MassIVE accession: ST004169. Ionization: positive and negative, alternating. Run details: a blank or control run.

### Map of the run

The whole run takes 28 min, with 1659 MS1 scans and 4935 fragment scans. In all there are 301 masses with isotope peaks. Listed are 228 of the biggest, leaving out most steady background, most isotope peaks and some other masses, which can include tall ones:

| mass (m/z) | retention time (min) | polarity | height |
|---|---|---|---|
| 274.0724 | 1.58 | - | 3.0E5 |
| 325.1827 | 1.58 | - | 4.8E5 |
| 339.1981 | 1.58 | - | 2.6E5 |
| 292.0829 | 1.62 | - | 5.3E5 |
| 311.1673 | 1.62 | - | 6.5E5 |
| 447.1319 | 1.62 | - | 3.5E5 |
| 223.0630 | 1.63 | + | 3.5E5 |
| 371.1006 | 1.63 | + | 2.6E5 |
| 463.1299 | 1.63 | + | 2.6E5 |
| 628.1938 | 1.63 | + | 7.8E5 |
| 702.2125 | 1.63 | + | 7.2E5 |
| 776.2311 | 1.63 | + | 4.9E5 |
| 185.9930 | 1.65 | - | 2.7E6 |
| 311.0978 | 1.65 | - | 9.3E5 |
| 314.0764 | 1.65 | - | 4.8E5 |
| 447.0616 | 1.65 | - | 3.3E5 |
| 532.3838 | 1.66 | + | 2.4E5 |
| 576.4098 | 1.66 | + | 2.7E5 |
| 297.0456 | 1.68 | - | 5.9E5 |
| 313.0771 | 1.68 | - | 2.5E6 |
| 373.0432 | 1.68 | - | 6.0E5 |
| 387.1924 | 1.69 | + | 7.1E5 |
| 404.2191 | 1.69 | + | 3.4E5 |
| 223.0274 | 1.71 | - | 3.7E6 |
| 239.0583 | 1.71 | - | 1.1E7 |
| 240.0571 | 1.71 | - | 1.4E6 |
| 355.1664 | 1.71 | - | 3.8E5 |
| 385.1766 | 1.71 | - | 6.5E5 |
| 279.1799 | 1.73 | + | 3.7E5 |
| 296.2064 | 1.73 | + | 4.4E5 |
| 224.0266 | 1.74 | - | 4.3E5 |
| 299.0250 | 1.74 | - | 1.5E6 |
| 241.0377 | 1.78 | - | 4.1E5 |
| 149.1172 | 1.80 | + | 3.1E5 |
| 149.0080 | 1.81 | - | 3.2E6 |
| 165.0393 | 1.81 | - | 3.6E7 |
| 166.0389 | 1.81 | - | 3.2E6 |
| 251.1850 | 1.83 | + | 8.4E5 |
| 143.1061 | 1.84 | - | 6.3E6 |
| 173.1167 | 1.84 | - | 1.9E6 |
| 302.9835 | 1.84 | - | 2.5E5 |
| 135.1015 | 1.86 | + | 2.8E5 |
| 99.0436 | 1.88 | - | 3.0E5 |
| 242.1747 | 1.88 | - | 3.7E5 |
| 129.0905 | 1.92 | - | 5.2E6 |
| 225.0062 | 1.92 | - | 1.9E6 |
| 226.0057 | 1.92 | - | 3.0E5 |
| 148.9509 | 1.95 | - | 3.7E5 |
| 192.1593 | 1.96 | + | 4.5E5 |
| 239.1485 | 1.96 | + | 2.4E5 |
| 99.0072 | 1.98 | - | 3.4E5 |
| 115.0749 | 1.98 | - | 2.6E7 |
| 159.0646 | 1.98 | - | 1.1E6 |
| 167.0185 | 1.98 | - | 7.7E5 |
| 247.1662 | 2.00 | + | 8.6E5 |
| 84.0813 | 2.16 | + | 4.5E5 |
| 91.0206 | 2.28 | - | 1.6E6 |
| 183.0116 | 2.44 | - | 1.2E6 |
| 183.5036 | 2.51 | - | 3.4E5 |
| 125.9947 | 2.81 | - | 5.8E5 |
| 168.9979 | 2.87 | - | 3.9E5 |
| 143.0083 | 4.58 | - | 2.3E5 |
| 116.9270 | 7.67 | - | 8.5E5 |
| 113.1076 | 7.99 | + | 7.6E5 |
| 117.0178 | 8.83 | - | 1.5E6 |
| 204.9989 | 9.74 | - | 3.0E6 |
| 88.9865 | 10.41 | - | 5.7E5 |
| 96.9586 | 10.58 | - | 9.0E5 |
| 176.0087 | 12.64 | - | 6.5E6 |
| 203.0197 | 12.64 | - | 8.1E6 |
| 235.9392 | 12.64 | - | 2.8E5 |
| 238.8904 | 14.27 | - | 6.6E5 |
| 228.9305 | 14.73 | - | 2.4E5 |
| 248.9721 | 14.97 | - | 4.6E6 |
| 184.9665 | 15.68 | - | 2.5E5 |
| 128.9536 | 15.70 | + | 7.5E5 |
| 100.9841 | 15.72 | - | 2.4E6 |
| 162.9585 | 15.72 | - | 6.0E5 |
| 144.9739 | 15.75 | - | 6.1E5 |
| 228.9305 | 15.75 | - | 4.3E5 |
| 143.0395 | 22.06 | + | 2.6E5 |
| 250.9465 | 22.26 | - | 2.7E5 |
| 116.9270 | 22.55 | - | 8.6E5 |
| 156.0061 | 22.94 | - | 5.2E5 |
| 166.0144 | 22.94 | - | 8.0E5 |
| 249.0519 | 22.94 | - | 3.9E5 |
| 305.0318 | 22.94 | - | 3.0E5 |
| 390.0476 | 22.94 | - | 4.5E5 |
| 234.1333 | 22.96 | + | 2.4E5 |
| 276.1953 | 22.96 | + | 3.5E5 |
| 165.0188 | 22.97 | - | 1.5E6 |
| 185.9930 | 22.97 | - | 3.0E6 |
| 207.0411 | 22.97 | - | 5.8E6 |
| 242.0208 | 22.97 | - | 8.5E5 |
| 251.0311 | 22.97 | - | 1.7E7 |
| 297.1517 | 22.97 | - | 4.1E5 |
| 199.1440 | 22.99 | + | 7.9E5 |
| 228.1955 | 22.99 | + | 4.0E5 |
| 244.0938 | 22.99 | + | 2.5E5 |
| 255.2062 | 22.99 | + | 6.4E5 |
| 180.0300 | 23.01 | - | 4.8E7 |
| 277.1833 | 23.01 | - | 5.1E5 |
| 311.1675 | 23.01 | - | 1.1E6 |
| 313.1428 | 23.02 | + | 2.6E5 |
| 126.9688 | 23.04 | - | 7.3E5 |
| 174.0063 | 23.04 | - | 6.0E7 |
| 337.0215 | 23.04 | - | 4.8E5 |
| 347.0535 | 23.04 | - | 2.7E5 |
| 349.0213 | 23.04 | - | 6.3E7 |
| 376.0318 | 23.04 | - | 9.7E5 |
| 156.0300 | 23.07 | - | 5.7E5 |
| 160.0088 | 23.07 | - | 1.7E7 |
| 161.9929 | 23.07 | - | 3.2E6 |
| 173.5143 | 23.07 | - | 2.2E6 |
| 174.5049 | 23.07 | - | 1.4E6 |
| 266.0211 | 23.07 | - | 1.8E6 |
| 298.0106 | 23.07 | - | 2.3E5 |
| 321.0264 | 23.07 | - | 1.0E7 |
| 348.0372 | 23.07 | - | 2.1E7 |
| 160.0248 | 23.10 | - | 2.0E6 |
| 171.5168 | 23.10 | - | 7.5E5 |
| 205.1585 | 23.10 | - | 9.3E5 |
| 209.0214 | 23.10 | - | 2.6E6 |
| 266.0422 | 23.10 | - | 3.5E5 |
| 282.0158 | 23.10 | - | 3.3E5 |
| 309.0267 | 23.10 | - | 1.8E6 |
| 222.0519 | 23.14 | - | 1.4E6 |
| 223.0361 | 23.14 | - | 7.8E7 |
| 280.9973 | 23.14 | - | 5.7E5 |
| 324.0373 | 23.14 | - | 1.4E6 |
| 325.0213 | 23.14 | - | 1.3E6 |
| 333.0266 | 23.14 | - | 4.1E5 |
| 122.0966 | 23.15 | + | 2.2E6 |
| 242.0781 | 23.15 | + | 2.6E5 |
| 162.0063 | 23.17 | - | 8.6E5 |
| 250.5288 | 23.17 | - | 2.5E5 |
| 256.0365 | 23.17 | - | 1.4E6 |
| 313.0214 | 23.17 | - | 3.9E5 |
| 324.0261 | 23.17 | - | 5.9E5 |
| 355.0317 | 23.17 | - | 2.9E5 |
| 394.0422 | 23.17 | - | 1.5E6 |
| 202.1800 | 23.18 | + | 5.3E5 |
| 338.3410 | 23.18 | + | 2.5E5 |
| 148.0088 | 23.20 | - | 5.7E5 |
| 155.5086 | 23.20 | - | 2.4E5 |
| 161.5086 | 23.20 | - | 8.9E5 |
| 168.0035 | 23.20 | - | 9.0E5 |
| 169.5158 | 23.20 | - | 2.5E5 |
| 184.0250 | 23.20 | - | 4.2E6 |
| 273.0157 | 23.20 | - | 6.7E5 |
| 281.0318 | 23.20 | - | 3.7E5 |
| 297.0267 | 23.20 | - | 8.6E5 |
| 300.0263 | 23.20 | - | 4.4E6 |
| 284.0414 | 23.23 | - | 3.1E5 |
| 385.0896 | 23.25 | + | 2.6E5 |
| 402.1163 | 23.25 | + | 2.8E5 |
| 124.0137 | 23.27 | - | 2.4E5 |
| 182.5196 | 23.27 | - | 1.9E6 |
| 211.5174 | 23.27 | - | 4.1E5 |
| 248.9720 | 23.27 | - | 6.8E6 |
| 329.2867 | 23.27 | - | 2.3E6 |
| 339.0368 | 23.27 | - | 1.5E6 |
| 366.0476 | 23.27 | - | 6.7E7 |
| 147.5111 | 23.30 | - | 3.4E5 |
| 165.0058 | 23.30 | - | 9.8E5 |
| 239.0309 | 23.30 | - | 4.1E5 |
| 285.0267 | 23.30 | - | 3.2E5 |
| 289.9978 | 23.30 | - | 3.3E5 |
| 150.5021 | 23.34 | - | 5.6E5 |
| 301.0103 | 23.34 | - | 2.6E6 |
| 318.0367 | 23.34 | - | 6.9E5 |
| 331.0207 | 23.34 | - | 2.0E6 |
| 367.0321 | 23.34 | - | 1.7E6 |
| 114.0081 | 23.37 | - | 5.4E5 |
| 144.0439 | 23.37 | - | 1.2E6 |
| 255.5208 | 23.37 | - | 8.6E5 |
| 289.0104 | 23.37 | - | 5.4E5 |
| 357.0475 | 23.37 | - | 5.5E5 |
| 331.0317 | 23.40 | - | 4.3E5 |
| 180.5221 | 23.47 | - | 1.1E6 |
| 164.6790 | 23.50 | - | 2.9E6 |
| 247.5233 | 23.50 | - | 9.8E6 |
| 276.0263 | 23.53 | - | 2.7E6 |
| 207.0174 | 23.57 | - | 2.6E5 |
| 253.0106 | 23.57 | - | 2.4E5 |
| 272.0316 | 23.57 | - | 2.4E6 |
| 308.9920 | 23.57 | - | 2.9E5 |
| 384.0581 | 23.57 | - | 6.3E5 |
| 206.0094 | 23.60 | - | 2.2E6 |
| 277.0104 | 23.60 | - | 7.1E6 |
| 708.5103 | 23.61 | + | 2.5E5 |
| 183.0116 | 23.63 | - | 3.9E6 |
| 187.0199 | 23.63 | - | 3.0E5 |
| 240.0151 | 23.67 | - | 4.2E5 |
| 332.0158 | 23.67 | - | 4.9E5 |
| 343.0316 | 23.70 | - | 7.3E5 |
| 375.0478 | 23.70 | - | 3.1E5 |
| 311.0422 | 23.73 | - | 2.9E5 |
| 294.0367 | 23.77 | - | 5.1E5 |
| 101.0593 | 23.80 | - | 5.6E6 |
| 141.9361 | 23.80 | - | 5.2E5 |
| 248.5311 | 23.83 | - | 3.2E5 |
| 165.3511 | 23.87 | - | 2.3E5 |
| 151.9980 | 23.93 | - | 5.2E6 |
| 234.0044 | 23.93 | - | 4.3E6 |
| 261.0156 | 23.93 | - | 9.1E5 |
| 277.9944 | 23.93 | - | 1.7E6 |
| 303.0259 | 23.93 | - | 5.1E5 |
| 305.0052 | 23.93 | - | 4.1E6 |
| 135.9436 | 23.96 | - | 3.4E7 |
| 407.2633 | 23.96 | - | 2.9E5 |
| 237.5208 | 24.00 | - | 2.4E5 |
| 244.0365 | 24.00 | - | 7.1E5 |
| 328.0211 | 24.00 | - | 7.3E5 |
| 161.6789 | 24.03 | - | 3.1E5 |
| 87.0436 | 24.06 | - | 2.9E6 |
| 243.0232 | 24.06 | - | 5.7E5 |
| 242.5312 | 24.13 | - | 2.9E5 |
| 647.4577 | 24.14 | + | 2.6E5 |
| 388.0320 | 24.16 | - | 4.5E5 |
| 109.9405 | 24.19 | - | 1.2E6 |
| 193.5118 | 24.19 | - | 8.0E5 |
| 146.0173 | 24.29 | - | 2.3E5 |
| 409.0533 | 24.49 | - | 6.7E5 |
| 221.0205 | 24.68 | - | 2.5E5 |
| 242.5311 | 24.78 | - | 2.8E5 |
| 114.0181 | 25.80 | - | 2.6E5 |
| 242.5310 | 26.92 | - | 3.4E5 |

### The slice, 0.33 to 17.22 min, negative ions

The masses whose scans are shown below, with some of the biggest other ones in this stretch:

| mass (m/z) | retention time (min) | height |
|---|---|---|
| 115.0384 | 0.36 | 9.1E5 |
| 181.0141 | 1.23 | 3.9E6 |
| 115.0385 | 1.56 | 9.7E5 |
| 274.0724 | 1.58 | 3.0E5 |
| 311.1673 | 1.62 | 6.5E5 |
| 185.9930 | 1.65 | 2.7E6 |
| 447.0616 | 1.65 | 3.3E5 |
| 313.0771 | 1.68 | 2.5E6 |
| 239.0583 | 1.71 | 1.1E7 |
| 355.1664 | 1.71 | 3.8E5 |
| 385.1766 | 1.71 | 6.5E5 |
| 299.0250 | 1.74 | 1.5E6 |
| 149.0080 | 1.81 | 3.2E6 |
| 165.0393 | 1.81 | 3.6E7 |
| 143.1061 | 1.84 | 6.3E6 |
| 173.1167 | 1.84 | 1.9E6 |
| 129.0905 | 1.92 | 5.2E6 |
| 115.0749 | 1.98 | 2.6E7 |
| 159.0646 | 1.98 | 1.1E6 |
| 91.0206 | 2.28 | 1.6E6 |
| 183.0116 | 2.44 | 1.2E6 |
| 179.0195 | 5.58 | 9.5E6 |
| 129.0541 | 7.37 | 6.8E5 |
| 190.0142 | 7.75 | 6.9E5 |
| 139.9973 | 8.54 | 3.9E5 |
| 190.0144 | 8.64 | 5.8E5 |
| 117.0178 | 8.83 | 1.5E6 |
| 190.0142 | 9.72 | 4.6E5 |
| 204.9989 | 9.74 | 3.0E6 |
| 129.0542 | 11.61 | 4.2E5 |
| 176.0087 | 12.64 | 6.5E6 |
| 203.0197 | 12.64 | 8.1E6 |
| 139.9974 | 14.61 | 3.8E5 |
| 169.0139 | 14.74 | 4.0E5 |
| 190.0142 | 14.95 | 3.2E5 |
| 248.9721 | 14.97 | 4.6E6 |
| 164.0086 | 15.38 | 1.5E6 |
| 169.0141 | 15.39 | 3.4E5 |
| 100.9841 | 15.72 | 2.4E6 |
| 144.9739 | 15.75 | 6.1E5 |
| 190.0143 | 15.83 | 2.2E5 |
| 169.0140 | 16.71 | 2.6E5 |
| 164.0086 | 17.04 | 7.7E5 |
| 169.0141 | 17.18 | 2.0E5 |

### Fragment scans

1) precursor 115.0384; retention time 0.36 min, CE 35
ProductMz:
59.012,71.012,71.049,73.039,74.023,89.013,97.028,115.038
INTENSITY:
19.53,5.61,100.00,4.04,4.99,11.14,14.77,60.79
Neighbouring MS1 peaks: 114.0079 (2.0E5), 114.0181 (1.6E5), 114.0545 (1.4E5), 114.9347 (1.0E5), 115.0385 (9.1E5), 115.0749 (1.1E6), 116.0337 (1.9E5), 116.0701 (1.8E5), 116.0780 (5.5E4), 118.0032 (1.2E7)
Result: Likely formula C5H8O3 ([M-H]-, ion C5H7O3-). The spectrum may be mixed.

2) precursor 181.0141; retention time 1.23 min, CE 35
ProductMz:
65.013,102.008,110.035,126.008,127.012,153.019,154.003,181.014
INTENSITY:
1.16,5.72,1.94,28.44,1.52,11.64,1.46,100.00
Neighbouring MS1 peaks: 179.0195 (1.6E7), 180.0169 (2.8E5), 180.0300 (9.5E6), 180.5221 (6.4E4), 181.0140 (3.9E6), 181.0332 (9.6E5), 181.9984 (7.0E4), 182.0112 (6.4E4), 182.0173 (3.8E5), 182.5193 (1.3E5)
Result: Reads as magnesium adduct ion (MgC10H5O2-). (p = 0.59)

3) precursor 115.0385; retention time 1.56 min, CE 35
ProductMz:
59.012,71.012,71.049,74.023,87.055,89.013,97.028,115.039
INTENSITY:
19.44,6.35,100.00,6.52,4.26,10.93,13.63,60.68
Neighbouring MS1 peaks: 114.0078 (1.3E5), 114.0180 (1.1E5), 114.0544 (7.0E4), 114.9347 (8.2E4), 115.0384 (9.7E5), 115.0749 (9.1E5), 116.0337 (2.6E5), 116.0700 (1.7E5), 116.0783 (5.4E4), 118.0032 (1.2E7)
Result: Likely formula C5H8O3 ([M-H]-, ion C5H7O3-). (p = 0.84) The spectrum may be mixed.
Structure candidates for C5H8O3 [M-H]-, most likely first: 5-oxopentanoate, O=CCCCC(=O)O: 18%; Levulinic acid, CC(=O)CCC(=O)O: 7%; 4-hydroxypent-2-enoic acid, CC(O)C=CC(=O)O: 6%; 2-Methylacetoacetic acid, CC(=O)C(C)C(=O)O: 4%; 5-hydroxypent-4-enoic acid, O=C(O)CCC=CO (in silico): 3%; something else: 62%
Fragment ions: 71.049 C4H7O- loss of CO2; 71.012 C3H3O2- loss of C2H4O; 59.012 C2H3O2- loss of C3H4O

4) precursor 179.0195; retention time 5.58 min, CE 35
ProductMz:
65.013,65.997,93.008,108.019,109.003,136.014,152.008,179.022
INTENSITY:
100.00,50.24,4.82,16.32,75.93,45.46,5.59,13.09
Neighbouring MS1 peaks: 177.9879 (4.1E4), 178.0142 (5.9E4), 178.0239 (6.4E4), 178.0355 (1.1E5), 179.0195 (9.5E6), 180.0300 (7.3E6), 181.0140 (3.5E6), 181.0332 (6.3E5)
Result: Ion formula probably C5H7O7-. Another ion of the same compound would help confirm this. Some main peaks are unassigned, so the spectrum may be mixed.

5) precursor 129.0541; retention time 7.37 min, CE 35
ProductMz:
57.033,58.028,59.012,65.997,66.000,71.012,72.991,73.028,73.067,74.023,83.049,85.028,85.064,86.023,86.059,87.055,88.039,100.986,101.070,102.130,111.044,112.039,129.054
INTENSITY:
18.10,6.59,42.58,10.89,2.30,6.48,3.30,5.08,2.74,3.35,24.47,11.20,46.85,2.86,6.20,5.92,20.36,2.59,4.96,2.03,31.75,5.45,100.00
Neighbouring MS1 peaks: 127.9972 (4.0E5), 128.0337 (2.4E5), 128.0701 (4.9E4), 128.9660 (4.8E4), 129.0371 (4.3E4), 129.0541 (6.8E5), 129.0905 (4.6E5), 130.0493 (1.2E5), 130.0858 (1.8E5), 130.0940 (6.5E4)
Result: Composition C6H9O3-; not identified further.

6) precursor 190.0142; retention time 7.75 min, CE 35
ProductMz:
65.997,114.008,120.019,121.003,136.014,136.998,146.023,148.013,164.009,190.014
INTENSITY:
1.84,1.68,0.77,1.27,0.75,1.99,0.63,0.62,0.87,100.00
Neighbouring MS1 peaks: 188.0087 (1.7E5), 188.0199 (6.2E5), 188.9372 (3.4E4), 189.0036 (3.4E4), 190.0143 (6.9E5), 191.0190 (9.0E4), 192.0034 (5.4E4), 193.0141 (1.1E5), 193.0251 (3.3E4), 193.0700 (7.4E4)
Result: Reads as magnesium adduct ion (MgC5H9NO3Cl-). (p = 0.63)

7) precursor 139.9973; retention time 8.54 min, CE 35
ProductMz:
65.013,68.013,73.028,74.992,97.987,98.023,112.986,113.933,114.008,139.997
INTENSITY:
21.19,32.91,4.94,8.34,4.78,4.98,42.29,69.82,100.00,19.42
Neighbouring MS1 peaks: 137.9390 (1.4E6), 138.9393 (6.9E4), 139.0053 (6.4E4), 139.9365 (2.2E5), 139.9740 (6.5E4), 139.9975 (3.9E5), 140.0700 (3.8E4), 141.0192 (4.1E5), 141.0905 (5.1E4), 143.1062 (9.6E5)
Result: Reads as magnesium adduct ion (MgC5H3NONa-). (p = 0.52)

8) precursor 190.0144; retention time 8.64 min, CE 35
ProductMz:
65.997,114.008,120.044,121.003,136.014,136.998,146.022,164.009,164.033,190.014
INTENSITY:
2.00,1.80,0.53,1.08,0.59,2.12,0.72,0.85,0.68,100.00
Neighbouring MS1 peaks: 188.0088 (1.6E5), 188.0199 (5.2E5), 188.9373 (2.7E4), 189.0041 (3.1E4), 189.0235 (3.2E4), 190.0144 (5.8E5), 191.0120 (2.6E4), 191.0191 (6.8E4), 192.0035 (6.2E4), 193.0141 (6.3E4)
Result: Reads as magnesium adduct ion (MgC5H9NO3Cl-). (p = 0.63)

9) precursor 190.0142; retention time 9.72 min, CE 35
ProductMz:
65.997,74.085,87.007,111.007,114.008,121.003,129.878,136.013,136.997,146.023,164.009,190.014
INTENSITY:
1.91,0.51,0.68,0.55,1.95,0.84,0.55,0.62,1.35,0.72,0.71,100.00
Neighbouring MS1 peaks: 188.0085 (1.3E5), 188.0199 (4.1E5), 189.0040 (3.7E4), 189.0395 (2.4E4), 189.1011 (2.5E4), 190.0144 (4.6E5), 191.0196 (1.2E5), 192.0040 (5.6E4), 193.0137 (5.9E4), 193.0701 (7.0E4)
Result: Reads as magnesium adduct ion (MgC5H9NO3Cl-). (p = 0.63)

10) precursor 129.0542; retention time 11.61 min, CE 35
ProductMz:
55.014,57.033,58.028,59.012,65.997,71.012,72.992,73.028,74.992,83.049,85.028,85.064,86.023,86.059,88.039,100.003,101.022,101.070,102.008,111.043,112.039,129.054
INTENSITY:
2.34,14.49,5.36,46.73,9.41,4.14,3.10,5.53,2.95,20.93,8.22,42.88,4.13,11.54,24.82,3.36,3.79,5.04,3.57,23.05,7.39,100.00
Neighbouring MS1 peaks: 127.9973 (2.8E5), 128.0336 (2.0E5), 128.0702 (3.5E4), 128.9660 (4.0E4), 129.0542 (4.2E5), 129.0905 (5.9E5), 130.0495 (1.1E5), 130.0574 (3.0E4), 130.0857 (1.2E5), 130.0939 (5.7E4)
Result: Composition C6H9O3-; not identified further. The spectrum may be mixed.

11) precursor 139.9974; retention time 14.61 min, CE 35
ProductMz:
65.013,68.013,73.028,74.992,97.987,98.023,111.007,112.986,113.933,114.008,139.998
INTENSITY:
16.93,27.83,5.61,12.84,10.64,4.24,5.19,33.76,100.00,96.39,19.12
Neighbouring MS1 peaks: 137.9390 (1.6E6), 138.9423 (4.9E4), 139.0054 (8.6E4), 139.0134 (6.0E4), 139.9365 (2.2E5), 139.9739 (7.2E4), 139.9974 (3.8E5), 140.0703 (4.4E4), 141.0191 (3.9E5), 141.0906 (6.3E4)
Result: Reads as magnesium adduct ion (MgC5H3NONa-). (p = 0.52)

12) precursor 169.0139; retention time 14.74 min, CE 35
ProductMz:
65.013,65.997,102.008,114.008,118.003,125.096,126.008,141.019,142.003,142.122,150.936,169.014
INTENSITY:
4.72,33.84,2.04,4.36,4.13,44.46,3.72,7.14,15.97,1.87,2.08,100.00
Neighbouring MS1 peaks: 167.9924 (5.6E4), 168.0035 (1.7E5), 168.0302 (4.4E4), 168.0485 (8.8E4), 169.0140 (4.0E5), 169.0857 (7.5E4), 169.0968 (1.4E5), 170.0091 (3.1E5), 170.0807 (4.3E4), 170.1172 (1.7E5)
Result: Reads as magnesium adduct ion (MgC7H3N3O-). (p = 0.65)

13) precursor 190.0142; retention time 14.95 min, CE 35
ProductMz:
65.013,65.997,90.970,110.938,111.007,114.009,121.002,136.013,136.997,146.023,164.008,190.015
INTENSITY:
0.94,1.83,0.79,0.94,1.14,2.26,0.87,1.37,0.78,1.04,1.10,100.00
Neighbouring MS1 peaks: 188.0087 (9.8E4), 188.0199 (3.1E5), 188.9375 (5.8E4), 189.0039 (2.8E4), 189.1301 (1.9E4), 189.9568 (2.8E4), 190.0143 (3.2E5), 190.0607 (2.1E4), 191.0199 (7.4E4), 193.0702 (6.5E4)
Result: Reads as magnesium adduct ion (MgC5H9NO3Cl-). (p = 0.63)

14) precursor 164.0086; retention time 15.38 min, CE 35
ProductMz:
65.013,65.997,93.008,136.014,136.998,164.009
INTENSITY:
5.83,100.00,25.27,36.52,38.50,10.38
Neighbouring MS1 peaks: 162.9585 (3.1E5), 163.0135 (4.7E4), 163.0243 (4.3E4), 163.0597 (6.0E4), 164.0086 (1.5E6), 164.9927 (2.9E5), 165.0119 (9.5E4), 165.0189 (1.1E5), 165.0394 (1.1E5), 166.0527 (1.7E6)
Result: Reads as magnesium adduct ion (MgC5H4N2O3-). (p = 0.56)

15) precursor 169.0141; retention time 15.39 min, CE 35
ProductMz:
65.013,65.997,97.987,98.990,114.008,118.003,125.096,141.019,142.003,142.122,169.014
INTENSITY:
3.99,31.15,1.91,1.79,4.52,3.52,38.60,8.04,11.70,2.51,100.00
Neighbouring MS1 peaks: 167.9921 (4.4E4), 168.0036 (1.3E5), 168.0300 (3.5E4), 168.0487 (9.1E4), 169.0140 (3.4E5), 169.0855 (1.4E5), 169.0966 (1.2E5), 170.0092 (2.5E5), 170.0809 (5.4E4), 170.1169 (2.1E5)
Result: Reads as magnesium adduct ion (MgC7H3N3O-). (p = 0.65)

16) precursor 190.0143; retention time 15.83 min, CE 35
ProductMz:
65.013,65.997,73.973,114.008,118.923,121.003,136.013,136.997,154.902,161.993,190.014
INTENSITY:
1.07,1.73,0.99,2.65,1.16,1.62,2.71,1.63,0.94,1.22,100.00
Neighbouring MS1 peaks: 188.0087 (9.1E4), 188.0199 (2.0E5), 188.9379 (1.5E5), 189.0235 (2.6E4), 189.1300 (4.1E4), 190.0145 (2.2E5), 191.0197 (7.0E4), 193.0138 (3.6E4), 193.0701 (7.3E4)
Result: Reads as magnesium adduct ion (MgC5H9NO3Cl-). (p = 0.63)

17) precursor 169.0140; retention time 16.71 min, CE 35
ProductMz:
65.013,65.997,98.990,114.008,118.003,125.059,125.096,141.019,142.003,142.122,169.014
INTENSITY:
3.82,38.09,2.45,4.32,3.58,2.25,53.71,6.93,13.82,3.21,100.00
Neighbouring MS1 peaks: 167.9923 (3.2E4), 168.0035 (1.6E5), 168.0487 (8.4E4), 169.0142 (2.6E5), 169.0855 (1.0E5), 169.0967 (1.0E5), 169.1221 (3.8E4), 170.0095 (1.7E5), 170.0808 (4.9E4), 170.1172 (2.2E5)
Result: Reads as magnesium adduct ion (MgC7H3N3O-). (p = 0.65) The spectrum may be mixed.

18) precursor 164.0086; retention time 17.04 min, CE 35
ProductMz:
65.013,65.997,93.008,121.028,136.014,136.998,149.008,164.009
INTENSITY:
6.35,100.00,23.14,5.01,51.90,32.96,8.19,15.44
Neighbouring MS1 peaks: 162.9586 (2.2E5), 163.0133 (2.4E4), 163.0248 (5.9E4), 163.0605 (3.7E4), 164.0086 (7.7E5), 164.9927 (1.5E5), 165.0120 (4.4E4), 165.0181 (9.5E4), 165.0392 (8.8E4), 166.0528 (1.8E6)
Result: Reads as magnesium adduct ion (MgC5H4N2O3-). (p = 0.56)

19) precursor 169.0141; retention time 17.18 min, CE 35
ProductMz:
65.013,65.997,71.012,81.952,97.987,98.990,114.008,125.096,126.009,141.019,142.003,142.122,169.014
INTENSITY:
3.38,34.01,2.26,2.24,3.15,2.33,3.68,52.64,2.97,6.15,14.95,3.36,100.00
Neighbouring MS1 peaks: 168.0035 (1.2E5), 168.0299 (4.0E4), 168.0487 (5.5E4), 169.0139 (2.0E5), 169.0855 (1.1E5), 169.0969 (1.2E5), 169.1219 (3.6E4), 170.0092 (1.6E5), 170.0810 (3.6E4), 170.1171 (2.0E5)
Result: Reads as magnesium adduct ion (MgC7H3N3O-). (p = 0.65) The spectrum may be mixed.

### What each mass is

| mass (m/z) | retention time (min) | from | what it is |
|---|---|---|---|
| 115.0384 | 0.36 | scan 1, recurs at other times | probably C5H8O3 [M-H]- (the spectrum may be mixed) (perhaps background, or a peak's tail) |
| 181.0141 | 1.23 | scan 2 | probably a magnesium adduct ion |
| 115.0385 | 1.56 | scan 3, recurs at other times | probably C5H8O3 [M-H]- (the spectrum may be mixed) (perhaps background, or a peak's tail) |
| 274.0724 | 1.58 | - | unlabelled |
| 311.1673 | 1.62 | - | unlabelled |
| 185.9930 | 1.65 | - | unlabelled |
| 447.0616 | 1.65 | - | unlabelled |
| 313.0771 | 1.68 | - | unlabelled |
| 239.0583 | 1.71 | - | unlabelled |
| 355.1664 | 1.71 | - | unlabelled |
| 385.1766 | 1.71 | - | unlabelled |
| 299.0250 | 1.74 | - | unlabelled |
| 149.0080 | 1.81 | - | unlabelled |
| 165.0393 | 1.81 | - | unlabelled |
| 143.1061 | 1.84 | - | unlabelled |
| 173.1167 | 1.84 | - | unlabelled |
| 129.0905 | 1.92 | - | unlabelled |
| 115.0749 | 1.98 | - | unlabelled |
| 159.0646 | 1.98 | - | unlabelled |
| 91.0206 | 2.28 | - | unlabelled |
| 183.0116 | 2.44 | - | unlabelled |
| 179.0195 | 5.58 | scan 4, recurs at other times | tentatively C5H7O7- (the spectrum may be mixed) (perhaps background, or a peak's tail) |
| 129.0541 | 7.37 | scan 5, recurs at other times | probably C6H9O3- (perhaps background, or a peak's tail) |
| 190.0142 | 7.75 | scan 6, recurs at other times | probably a magnesium adduct ion (perhaps background, or a peak's tail) |
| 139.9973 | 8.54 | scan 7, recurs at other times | probably a magnesium adduct ion (perhaps background, or a peak's tail) |
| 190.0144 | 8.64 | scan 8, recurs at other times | probably a magnesium adduct ion (perhaps background, or a peak's tail) |
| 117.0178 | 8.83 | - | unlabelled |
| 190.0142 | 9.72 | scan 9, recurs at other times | probably a magnesium adduct ion (perhaps background, or a peak's tail) |
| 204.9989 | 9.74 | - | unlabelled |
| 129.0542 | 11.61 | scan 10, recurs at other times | probably C6H9O3- (the spectrum may be mixed) (perhaps background, or a peak's tail) |
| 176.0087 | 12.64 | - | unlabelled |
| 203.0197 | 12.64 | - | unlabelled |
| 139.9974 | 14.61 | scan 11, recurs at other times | probably a magnesium adduct ion (perhaps background, or a peak's tail) |
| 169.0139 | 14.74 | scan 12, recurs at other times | probably a magnesium adduct ion (perhaps background, or a peak's tail) |
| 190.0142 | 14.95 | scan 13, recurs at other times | probably a magnesium adduct ion (perhaps background, or a peak's tail) |
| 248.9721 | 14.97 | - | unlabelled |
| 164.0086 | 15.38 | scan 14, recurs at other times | probably a magnesium adduct ion (perhaps background, or a peak's tail) |
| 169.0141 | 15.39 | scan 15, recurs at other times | probably a magnesium adduct ion (perhaps background, or a peak's tail) |
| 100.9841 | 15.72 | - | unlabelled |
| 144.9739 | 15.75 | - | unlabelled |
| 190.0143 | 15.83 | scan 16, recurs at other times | probably a magnesium adduct ion (perhaps background, or a peak's tail) |
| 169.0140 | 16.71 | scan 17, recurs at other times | probably a magnesium adduct ion (perhaps background, or a peak's tail) |
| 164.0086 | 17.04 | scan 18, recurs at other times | probably a magnesium adduct ion (perhaps background, or a peak's tail) |
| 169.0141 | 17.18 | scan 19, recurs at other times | probably a magnesium adduct ion (perhaps background, or a peak's tail) |